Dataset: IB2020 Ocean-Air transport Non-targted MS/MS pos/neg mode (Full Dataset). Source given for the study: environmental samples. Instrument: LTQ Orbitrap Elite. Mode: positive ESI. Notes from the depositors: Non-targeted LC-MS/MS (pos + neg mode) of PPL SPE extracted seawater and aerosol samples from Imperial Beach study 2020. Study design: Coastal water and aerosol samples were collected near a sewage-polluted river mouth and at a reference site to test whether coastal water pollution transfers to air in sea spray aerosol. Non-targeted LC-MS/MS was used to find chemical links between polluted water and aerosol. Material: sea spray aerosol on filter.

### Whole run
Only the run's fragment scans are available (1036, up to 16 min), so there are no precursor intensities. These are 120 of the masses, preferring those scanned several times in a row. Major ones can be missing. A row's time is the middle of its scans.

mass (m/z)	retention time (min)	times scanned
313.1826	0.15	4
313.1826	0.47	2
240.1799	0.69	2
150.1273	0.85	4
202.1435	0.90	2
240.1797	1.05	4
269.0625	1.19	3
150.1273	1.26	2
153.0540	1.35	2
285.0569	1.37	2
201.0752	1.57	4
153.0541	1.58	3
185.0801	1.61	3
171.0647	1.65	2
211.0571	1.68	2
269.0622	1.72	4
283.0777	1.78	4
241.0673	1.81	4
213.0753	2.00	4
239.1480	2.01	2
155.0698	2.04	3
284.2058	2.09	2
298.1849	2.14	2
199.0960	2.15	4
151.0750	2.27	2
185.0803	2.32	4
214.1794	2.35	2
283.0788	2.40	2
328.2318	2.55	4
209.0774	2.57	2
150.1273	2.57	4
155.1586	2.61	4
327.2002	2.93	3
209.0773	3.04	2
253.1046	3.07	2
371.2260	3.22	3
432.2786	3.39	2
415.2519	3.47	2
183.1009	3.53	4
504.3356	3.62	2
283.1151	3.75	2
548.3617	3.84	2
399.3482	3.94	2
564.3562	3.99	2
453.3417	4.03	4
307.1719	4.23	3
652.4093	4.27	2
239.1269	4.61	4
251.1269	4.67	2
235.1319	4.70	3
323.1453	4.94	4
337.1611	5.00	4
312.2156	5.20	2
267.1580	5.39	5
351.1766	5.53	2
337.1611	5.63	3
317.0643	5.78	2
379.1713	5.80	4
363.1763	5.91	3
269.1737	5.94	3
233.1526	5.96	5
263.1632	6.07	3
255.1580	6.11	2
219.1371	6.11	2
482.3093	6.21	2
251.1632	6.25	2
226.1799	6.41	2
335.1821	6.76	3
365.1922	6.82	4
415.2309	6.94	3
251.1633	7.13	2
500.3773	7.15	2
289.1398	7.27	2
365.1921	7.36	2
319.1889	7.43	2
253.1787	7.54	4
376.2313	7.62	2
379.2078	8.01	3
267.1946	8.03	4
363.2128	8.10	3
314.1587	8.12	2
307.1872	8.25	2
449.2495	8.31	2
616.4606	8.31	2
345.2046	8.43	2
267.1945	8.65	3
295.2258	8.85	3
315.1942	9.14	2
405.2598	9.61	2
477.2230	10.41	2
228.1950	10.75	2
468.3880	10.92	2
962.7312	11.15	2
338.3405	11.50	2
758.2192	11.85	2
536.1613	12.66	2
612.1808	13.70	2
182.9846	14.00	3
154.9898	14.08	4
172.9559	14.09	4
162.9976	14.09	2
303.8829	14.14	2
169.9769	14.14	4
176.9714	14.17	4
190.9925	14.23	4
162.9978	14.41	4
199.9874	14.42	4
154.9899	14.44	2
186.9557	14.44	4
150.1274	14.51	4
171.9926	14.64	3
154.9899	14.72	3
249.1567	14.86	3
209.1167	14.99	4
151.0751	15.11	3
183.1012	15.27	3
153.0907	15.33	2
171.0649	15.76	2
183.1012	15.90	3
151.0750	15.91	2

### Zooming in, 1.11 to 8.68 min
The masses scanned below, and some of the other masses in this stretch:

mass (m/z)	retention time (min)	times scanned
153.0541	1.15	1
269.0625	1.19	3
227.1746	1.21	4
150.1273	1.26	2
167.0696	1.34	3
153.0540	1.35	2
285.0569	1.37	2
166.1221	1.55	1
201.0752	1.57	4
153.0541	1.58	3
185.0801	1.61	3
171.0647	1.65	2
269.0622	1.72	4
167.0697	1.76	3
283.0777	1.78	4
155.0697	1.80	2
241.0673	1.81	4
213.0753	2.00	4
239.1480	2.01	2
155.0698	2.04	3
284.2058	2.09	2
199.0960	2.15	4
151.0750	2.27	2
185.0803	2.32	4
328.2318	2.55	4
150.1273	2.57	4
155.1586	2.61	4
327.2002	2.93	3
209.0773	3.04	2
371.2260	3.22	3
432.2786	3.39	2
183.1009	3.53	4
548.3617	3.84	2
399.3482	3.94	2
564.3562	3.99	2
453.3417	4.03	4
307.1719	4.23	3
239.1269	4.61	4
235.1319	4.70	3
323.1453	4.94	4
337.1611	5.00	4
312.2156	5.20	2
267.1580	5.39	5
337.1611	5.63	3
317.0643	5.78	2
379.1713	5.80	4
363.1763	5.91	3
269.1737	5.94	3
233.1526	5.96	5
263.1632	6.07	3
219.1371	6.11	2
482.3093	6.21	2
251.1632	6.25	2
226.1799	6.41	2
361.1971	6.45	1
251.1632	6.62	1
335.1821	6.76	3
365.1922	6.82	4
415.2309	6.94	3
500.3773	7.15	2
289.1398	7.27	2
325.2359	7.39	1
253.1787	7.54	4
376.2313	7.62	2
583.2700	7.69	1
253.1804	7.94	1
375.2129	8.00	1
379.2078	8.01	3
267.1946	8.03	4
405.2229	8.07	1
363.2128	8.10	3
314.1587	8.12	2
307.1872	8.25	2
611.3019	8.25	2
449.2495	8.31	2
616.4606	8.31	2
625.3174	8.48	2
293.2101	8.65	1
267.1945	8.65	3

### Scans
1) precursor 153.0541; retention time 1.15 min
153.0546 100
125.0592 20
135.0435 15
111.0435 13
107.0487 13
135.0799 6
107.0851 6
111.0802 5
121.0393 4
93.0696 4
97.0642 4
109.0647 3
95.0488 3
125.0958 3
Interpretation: Ion formula C8H9O3+; adduct and structure open. (p = 1.00).
Assigned peaks:
m/z 95.0488 C6H7O+ (C2H2O2 lost)
m/z 97.0642 C6H9O+ (C2O2 lost)
m/z 107.0487 C7H7O+ (CH2O2 lost)
m/z 109.0647 C7H9O+ (CO2 lost)
m/z 111.0435 C6H7O2+ (C2H2O lost)
m/z 125.0592 C7H9O2+ (CO lost)
m/z 135.0435 C8H7O2+ (H2O lost)
m/z 153.0546 precursor

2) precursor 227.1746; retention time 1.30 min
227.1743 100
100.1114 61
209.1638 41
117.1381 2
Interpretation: Ion formula C12H23N2O2+; adduct and structure open. (p = 1.00).
Assigned peaks:
m/z 100.1114 C6H14N+
m/z 209.1638 C12H21N2O+ (H2O lost)
m/z 227.1743 precursor

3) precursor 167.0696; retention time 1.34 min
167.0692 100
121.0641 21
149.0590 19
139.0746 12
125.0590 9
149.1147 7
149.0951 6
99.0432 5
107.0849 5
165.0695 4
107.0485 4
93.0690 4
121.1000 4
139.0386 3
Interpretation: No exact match. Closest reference: 3,4-dihydroxyphenylglycol, OCC(O)c1ccc(O)c(O)c1 ([M+H-H2O]+ 153.0546), shifted by +14.0157 (+CH2). Ion formula C9H11O3+. Treat the relationship as a lead only.
Assigned peaks:
m/z 93.0690 C7H9+ (C2H2O3 lost)
m/z 107.0485 C7H7O+ (C2H4O2 lost)
m/z 121.0641 C8H9O+ (CH2O2 lost)
m/z 125.0590 C7H9O2+ (C2H2O lost)
m/z 139.0386 C7H7O3+ (C2H4 lost)
m/z 139.0746 C8H11O2+ (CO lost)
m/z 149.0590 C9H9O2+ (H2O lost)
m/z 167.0692 precursor

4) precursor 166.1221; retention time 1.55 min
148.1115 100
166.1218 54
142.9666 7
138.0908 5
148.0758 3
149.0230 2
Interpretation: Ion formula C10H16NO+; adduct and structure open. (p = 1.00).
Assigned peaks:
m/z 138.0908 C8H12NO+ (C2H4 lost)
m/z 148.1115 C10H14N+ (H2O lost)
m/z 166.1218 precursor

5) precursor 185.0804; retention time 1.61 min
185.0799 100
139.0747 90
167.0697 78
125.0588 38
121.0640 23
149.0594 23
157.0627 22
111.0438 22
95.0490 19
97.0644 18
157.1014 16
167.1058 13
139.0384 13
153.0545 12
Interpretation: Ion C9H13O4+, likely [M+H]+ of C9H12O4; structure open. (p = 0.83).
Assigned peaks:
m/z 95.0490 C6H7O+ (C3H6O3 lost)
m/z 97.0644 C6H9O+ (C3H4O3 lost)
m/z 111.0438 C6H7O2+ (C3H6O2 lost)
m/z 121.0640 C8H9O+ (CH2O2 + H2O lost)
m/z 125.0588 C7H9O2+ (C2H4O2 lost)
m/z 139.0384 C7H7O3+ (C2H6O lost)
m/z 139.0747 C8H11O2+ (CH2O2 lost)
m/z 149.0594 C9H9O2+ (2 H2O lost)
m/z 153.0545 C8H9O3+ (CH4O lost)
m/z 167.0697 C9H11O3+ (H2O lost)
m/z 185.0799 precursor

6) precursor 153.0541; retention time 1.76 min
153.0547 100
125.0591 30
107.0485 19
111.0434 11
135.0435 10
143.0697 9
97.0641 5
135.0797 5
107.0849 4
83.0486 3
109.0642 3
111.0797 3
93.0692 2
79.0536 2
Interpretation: Ion formula C8H9O3+; adduct and structure open. (p = 1.00).
Assigned peaks:
m/z 79.0536 C6H7+ (C2H2O3 lost)
m/z 83.0486 C5H7O+ (C3H2O2 lost)
m/z 97.0641 C6H9O+ (C2O2 lost)
m/z 107.0485 C7H7O+ (CH2O2 lost)
m/z 109.0642 C7H9O+ (CO2 lost)
m/z 111.0434 C6H7O2+ (C2H2O lost)
m/z 125.0591 C7H9O2+ (CO lost)
m/z 135.0435 C8H7O2+ (H2O lost)
m/z 153.0547 precursor

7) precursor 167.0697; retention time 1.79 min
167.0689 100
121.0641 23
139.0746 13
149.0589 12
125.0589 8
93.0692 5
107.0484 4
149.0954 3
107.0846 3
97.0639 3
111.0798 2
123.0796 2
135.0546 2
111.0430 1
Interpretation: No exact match. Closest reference: 3,4-dihydroxyphenylglycol, OCC(O)c1ccc(O)c(O)c1 ([M+H-H2O]+ 153.0546), shifted by +14.0157 (+CH2). That gives C9H11O3+. Likely change: one more CH2 (methylated form or homolog). The link is tentative.
Assigned peaks:
m/z 93.0692 C7H9+ (C2H2O3 lost)
m/z 97.0639 C6H9O+ (C3H2O2 lost)
m/z 107.0484 C7H7O+ (C2H4O2 lost)
m/z 111.0430 C6H7O2+ (C3H4O lost)
m/z 111.0798 C7H11O+ (C2O2 lost)
m/z 121.0641 C8H9O+ (CH2O2 lost)
m/z 125.0589 C7H9O2+ (C2H2O lost)
m/z 139.0746 C8H11O2+ (CO lost)
m/z 149.0589 C9H9O2+ (H2O lost)
m/z 167.0689 precursor

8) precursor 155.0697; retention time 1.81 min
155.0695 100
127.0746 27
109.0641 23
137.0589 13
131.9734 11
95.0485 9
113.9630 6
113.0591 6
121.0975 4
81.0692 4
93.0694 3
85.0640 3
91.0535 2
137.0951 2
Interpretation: Ion formula C8H11O3+; adduct and structure open. (p = 0.99).
Assigned peaks:
m/z 81.0692 C6H9+ (C2H2O3 lost)
m/z 85.0640 C5H9O+ (C3H2O2 lost)
m/z 91.0535 C7H7+ (CH2O2 + H2O lost)
m/z 93.0694 C7H9+ (CH2O3 lost)
m/z 95.0485 C6H7O+ (C2H4O2 lost)
m/z 109.0641 C7H9O+ (CH2O2 lost)
m/z 113.0591 C6H9O2+ (C2H2O lost)
m/z 127.0746 C7H11O2+ (CO lost)
m/z 137.0589 C8H9O2+ (H2O lost)
m/z 155.0695 precursor

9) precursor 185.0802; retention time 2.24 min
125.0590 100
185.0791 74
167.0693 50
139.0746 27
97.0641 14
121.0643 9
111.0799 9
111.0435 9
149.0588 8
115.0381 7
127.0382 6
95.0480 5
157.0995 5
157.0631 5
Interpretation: Ion formula C9H13O4+; adduct and structure open. (p = 0.99).
Assigned peaks:
m/z 95.0480 C6H7O+ (C3H6O3 lost)
m/z 97.0641 C6H9O+ (C3H4O3 lost)
m/z 111.0435 C6H7O2+ (C3H6O2 lost)
m/z 111.0799 C7H11O+ (C2H2O3 lost)
m/z 115.0381 C5H7O3+ (C4H6O lost)
m/z 121.0643 C8H9O+ (CH2O2 + H2O lost)
m/z 125.0590 C7H9O2+ (C2H4O2 lost)
m/z 127.0382 C6H7O3+ (C3H6O lost)
m/z 139.0746 C8H11O2+ (CH2O2 lost)
m/z 149.0588 C9H9O2+ (2 H2O lost)
m/z 167.0693 C9H11O3+ (H2O lost)
m/z 185.0791 precursor

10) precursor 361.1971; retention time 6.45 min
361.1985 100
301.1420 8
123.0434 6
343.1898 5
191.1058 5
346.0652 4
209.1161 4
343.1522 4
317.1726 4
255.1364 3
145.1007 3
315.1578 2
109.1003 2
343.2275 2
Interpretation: Low-mass fragments fit 145.1007 C11H13+, 123.0434 C7H7O2+, 109.1003 C8H13+. No confident formula. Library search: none.

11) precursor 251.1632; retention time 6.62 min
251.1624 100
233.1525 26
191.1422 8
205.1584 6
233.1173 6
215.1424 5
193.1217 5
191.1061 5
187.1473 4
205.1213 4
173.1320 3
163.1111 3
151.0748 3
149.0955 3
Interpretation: Ion C15H23O3+, likely [M+H]+ of C15H22O3; structure open. (p = 0.92).
Assigned peaks:
m/z 149.0955 C10H13O+
m/z 151.0748 C9H11O2+
m/z 163.1111 C11H15O+ (C4H8O2 lost)
m/z 173.1320 C13H17+ (C2H6O3 lost)
m/z 187.1473 C14H19+ (CH2O2 + H2O lost)
m/z 191.1061 C12H15O2+ (C3H8O lost)
m/z 191.1422 C13H19O+ (C2H4O2 lost)
m/z 193.1217 C12H17O2+ (C3H6O lost)
m/z 205.1213 C13H17O2+ (C2H6O lost)
m/z 205.1584 C14H21O+ (CH2O2 lost)
m/z 215.1424 C15H19O+ (2 H2O lost)
m/z 233.1525 C15H21O2+ (H2O lost)
m/z 251.1624 precursor

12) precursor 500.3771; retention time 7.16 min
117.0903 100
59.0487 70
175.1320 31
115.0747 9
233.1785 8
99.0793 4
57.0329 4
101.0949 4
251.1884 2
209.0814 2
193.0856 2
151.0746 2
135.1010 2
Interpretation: [M+NH4]+ of C24H50O9, probably PPG (8), CC(O)COC(C)COC(C)COC(C)COC(C)COC(C)COC(C)COC(C)CO. (p = 0.71).
Assigned peaks:
m/z 57.0329 C3H5O+
m/z 59.0487 C3H7O+
m/z 99.0793 C6H11O+
m/z 115.0747 C6H11O2+
m/z 117.0903 C6H13O2+
m/z 175.1320 C9H19O3+
Possible structures for C24H50O9 [M+NH4]+ (probability):
PPG (8), CC(O)COC(C)COC(C)COC(C)COC(C)COC(C)COC(C)COC(C)CO 0.71
CC(O)COC(C)COC(C)COC(C)COCC(C)OCC(C)OCC(C)OCC(C)O 0.06
not listed 0.23

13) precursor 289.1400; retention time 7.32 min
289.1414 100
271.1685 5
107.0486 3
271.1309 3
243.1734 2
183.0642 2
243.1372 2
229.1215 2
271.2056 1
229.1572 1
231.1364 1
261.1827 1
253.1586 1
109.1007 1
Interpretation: Low-mass fragments fit 109.1007 C8H13+, 107.0486 C7H7O+. No confident formula. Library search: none.

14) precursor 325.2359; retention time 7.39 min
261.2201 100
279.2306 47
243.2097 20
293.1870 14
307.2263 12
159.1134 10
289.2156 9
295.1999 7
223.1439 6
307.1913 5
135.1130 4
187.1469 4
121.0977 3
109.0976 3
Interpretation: Ion C19H33O4+, likely [M+H]+ of C19H32O4; structure open. (p = 0.81).
Assigned peaks:
m/z 243.2097 C18H27+
m/z 261.2201 C18H29O+ (CH2O2 + H2O lost)
m/z 279.2306 C18H31O2+ (CH2O2 lost)
m/z 289.2156 C19H29O2+ (2 H2O lost)
m/z 307.2263 C19H31O3+ (H2O lost)

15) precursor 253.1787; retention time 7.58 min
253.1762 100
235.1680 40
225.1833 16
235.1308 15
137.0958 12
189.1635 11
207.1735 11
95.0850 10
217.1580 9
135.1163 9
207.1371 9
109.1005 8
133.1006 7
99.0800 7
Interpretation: Neutral losses: H2O to 235.1680, CO to 225.1833, CH2O2 to 207.1735, CH2O2 + H2O to 189.1635. Low-mass fragments fit 137.0958 C9H13O+, 135.1163 C10H15+, 133.1006 C10H13+, 109.1005 C8H13+, 99.0800 C6H11O+, 95.0850 C7H11+. No confident formula. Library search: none.

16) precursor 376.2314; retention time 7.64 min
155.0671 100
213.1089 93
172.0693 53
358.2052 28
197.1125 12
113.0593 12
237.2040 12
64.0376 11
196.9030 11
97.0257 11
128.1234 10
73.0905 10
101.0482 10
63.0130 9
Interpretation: Best ion formula, uncertain: C18H34NO7+. This ion alone may not settle the call.

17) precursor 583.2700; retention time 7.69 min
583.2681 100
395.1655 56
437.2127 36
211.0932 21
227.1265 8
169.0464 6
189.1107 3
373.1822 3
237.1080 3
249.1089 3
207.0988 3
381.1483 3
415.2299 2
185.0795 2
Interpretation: Best ion formula, uncertain: C27H44NaO12+. (p = 0.51).
Assigned peaks:
m/z 169.0464 C6H10NaO4+
m/z 185.0795 C9H13O4+
m/z 189.1107 C9H17O4+
m/z 207.0988 C10H16NaO3+
m/z 211.0932 C9H16NaO4+
m/z 227.1265 C12H19O4+
m/z 237.1080 C11H18NaO4+
m/z 249.1089 C12H18NaO4+
m/z 373.1822 C16H30NaO8+
m/z 395.1655 C18H28NaO8+
m/z 415.2299 C21H35O8+
m/z 437.2127 C21H34NaO8+
m/z 583.2681 precursor

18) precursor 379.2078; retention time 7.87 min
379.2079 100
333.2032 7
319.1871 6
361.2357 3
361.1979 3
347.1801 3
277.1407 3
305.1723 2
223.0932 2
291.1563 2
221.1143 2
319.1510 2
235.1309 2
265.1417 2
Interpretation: Best ion formula, uncertain: C19H32NaO6+. (p = 0.63).
Assigned peaks:
m/z 221.1143 C11H18NaO3+
m/z 223.0932 C10H16NaO4+
m/z 235.1309 C14H19O3+
m/z 265.1417 C15H21O4+
m/z 277.1407 C14H22NaO4+
m/z 319.1510 C16H24NaO5+ (C3H8O lost)
m/z 319.1871 C17H28NaO4+ (C2H4O2 lost)
m/z 361.1979 C19H30NaO5+ (H2O lost)
m/z 379.2079 precursor

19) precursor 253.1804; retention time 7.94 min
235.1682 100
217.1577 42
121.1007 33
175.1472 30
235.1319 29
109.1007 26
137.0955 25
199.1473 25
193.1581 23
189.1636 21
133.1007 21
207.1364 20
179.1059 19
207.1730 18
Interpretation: Neutral losses: CH2O2 + H2O to 189.1636. Low-mass fragments fit 137.0955 C9H13O+, 133.1007 C10H13+, 121.1007 C9H13+, 109.1007 C8H13+. No confident formula. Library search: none.

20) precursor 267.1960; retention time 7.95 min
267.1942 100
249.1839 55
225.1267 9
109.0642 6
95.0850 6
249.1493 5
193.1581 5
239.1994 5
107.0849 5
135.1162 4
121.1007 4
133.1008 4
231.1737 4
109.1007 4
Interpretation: Low-mass fragments fit 135.1162 C10H15+, 133.1008 C10H13+, 121.1007 C9H13+, 109.1007 C8H13+, 109.0642 C7H9O+, 107.0849 C8H11+, 95.0850 C7H11+. No confident formula. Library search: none.

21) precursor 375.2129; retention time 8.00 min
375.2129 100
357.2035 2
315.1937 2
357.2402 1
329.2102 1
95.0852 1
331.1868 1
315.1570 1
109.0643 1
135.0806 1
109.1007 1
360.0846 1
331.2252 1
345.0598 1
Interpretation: Best ion formula, uncertain: C20H32NaO5+. (p = 0.83).
Assigned peaks:
m/z 95.0852 C7H11+
m/z 109.0643 C7H9O+
m/z 109.1007 C8H13+
m/z 135.0806 C9H11O+
m/z 315.1937 C20H27O3+
m/z 331.1868 C18H28NaO4+ (C2H4O lost)
m/z 375.2129 precursor

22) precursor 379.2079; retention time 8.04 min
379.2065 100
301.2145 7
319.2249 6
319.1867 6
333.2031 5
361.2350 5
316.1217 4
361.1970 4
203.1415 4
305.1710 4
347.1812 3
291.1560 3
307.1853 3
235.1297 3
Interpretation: Best ion formula, uncertain: C19H32NaO6+. (p = 0.60).
Assigned peaks:
m/z 203.1415 C14H19O+
m/z 235.1297 C12H20NaO3+
m/z 291.1560 C15H24NaO4+ (C4H8O2 lost)
m/z 305.1710 C16H26NaO4+ (C3H6O2 lost)
m/z 319.1867 C17H28NaO4+ (C2H4O2 lost)
m/z 347.1812 C18H28NaO5+ (CH4O lost)
m/z 361.1970 C19H30NaO5+ (H2O lost)
m/z 379.2065 precursor

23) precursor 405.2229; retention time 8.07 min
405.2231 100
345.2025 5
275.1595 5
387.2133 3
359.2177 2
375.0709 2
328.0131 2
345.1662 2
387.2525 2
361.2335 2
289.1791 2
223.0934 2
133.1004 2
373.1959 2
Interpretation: Best ion formula, uncertain: C21H34NaO6+. (p = 0.82).
Assigned peaks:
m/z 133.1004 C10H13+
m/z 223.0934 C10H16NaO4+
m/z 275.1595 C15H24NaO3+
m/z 289.1791 C18H25O3+
m/z 345.1662 C18H26NaO5+ (C3H8O lost)
m/z 345.2025 C19H30NaO4+ (C2H4O2 lost)
m/z 359.2177 C20H32NaO4+ (CH2O2 lost)
m/z 361.2335 C20H34NaO4+ (CO2 lost)
m/z 373.1959 C20H30NaO5+ (CH4O lost)
m/z 387.2133 C21H32NaO5+ (H2O lost)
m/z 405.2231 precursor

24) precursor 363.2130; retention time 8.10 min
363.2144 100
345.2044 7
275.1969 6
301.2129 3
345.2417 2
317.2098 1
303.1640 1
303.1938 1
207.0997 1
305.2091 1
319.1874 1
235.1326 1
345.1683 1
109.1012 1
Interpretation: Best ion formula, uncertain: C19H32NaO5+. (p = 0.71).
Assigned peaks:
m/z 109.1012 C8H13+
m/z 207.0997 C12H15O3+
m/z 235.1326 C14H19O3+
m/z 275.1969 C16H28NaO2+ (C3H4O3 lost)
m/z 301.2129 C18H30NaO2+ (CH2O3 lost)
m/z 303.1938 C19H27O3+
m/z 305.2091 C19H29O3+
m/z 319.1874 C17H28NaO4+ (C2H4O lost)
m/z 363.2144 precursor

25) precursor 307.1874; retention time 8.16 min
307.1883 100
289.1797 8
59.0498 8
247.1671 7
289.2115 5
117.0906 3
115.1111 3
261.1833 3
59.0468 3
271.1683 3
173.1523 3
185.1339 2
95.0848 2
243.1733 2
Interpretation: Ion C16H28NaO4+, likely [M+Na]+ of C16H28O4; structure open. This scan alone may not settle the call. (p = 0.78).
Assigned peaks:
m/z 59.0498 C3H7O+
m/z 95.0848 C7H11+
m/z 115.1111 C7H15O+
m/z 117.0906 C6H13O2+
m/z 173.1523 C10H21O2+
m/z 247.1671 C16H23O2+
m/z 307.1883 precursor

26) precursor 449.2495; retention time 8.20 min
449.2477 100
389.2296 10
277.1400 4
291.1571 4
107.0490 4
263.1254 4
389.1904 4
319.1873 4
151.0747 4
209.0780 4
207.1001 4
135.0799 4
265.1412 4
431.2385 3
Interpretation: Best ion formula, uncertain: C23H38NaO7+. (p = 0.56).
Assigned peaks:
m/z 107.0490 C7H7O+
m/z 135.0799 C9H11O+
m/z 151.0747 C9H11O2+
m/z 207.1001 C12H15O3+
m/z 209.0780 C9H14NaO4+
m/z 265.1412 C15H21O4+
m/z 277.1400 C14H22NaO4+
m/z 291.1571 C17H23O4+
m/z 319.1873 C17H28NaO4+
m/z 389.2296 C23H33O5+
m/z 431.2385 C23H36NaO6+ (H2O lost)
m/z 449.2477 precursor

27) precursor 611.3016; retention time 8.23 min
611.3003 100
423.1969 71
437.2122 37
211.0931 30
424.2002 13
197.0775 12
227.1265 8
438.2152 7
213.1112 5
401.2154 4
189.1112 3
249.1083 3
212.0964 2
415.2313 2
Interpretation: Best ion formula, uncertain: C29H48NaO12+.
Assigned peaks:
m/z 189.1112 C9H17O4+
m/z 197.0775 C8H14NaO4+
m/z 211.0931 C9H16NaO4+
m/z 213.1112 C11H17O4+
m/z 227.1265 C12H19O4+
m/z 401.2154 C20H33O8+
m/z 423.1969 C20H32NaO8+
m/z 437.2122 C21H34NaO8+
m/z 611.3003 precursor

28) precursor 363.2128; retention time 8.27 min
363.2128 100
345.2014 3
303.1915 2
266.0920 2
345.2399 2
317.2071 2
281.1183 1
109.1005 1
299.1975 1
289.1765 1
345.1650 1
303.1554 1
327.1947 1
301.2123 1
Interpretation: Ion C19H32NaO5+, likely [M+Na]+ of C19H32O5; structure open. (p = 0.73).
Assigned peaks:
m/z 109.1005 C8H13+
m/z 289.1765 C16H26NaO3+ (C3H6O2 lost)
m/z 299.1975 C18H28NaO2+ (CH2O2 + H2O lost)
m/z 301.2123 C18H30NaO2+ (CH2O3 lost)
m/z 303.1554 C16H24NaO4+ (C3H8O lost)
m/z 303.1915 C17H28NaO3+ (C2H4O2 lost)
m/z 317.2071 C18H30NaO3+ (CH2O2 lost)
m/z 345.2014 C19H30NaO4+ (H2O lost)
m/z 363.2128 precursor

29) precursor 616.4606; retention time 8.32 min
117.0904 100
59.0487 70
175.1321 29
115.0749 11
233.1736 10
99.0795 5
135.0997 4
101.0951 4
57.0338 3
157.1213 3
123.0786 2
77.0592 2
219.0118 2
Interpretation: [M+NH4]+ of C30H62O11, probably PPG (10), CC(O)COC(C)COC(C)COC(C)COC(C)COC(C)COC(C)COC(C)COC(C)COC(C)CO. (p = 0.81). Class: Organooxygen compounds.
Assigned peaks:
m/z 59.0487 C3H7O+
m/z 99.0795 C6H11O+
m/z 101.0951 C6H13O+
m/z 115.0749 C6H11O2+
m/z 117.0904 C6H13O2+
m/z 175.1321 C9H19O3+
m/z 233.1736 C12H25O4+
Possible structures for C30H62O11 [M+NH4]+ (probability):
PPG (10), CC(O)COC(C)COC(C)COC(C)COC(C)COC(C)COC(C)COC(C)COC(C)COC(C)CO 0.81
CC(O)COC(C)COC(C)COC(C)COC(C)COCC(C)OCC(C)OCC(C)OCC(C)OCC(C)O 0.06
not listed 0.13

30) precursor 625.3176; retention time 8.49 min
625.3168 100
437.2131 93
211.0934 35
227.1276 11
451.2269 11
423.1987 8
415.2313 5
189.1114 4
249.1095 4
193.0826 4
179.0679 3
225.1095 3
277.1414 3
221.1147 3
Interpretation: Best ion formula, uncertain: C30H50NaO12+.
Assigned peaks:
m/z 189.1114 C9H17O4+
m/z 211.0934 C9H16NaO4+
m/z 227.1276 C12H19O4+
m/z 249.1095 C12H18NaO4+
m/z 415.2313 C21H35O8+
m/z 423.1987 C22H31O8+
m/z 437.2131 C21H34NaO8+
m/z 451.2269 C22H36NaO8+
m/z 625.3168 precursor

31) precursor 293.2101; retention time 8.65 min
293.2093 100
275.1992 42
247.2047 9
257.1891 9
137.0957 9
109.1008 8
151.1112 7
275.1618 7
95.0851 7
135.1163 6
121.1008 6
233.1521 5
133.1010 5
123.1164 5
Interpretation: Ion formula C18H29O3+; adduct and structure open. (p = 1.00).
Assigned peaks:
m/z 95.0851 C7H11+
m/z 109.1008 C8H13+
m/z 121.1008 C9H13+
m/z 123.1164 C9H15+
m/z 133.1010 C10H13+
m/z 135.1163 C10H15+
m/z 137.0957 C9H13O+
m/z 151.1112 C10H15O+
m/z 233.1521 C15H21O2+ (C3H8O lost)
m/z 247.2047 C17H27O+ (CH2O2 lost)
m/z 257.1891 C18H25O+ (2 H2O lost)
m/z 275.1992 C18H27O2+ (H2O lost)
m/z 293.2093 precursor

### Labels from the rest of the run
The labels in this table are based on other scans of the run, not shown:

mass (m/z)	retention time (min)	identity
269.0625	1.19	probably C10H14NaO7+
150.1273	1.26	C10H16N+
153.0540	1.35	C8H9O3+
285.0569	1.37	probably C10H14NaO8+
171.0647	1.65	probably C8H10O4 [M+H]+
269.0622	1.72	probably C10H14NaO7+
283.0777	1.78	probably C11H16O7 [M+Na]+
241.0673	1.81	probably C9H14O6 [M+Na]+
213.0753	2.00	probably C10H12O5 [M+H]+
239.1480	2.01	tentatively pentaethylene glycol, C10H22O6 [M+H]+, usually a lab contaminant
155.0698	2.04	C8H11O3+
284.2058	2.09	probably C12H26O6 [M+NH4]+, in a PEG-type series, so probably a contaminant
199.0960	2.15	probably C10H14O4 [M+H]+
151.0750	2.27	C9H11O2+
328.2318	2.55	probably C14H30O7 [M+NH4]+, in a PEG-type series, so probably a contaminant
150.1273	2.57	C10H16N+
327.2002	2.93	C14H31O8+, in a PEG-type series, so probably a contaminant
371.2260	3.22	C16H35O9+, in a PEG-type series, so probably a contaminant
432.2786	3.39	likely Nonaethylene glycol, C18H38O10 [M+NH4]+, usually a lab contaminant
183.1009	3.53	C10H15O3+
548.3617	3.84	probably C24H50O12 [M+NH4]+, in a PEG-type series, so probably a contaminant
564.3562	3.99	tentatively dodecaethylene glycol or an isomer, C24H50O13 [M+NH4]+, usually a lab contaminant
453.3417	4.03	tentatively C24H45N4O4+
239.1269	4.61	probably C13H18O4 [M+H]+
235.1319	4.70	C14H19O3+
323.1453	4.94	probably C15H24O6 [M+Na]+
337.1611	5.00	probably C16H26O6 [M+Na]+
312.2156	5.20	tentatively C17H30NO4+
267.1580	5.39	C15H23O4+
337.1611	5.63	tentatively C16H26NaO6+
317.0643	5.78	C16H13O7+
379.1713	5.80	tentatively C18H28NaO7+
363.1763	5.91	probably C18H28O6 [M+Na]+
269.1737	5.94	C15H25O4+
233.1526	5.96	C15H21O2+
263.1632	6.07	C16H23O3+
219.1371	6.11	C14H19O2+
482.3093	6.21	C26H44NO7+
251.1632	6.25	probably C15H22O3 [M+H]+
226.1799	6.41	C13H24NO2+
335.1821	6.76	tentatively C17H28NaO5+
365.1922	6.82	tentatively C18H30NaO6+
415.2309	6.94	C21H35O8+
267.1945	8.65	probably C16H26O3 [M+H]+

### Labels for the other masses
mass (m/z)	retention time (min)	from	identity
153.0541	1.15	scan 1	C8H9O3+
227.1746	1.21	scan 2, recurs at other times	C12H23N2O2+ (perhaps background, or a peak's tail)
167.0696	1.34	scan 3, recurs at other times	C9H11O3+ (perhaps background, or a peak's tail)
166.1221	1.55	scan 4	C10H16NO+
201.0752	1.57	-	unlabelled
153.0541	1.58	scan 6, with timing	probably [M+H-H2O]+ of the molecule that gives 171.0647 (C8H10O4)
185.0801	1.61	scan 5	probably C9H12O4 [M+H]+
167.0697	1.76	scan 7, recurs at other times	C9H11O3+ (perhaps background, or a peak's tail)
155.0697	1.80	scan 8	C8H11O3+
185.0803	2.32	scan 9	C9H13O4+
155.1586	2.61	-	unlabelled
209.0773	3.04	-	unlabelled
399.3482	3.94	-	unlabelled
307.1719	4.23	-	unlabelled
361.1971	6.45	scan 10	unlabelled
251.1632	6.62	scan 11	probably C15H22O3 [M+H]+
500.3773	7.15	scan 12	likely PPG (8), C24H50O9 [M+NH4]+, usually a lab contaminant
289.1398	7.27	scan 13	unlabelled
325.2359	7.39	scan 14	probably C19H32O4 [M+H]+
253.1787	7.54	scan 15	unlabelled
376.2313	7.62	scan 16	tentatively C18H34NO7+
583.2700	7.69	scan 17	tentatively C27H44NaO12+
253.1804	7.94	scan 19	unlabelled
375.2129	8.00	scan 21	tentatively C20H32NaO5+
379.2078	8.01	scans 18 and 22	tentatively C19H32NaO6+
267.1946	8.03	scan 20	unlabelled
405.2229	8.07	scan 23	tentatively C21H34NaO6+
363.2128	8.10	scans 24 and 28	probably C19H32O5 [M+Na]+
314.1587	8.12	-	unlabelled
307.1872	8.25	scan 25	probably C16H28O4 [M+Na]+
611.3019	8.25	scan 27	tentatively C29H48NaO12+
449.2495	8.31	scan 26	tentatively C23H38NaO7+
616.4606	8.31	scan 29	likely PPG (10), C30H62O11 [M+NH4]+, usually a lab contaminant
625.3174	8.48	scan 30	tentatively C30H50NaO12+
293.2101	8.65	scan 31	C18H29O3+

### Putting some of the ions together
- At 1.65 min, 2 masses probably come from one molecule, C8H10O4: 171.0647 [M+H]+ and 153.0541 [M+H-H2O]+.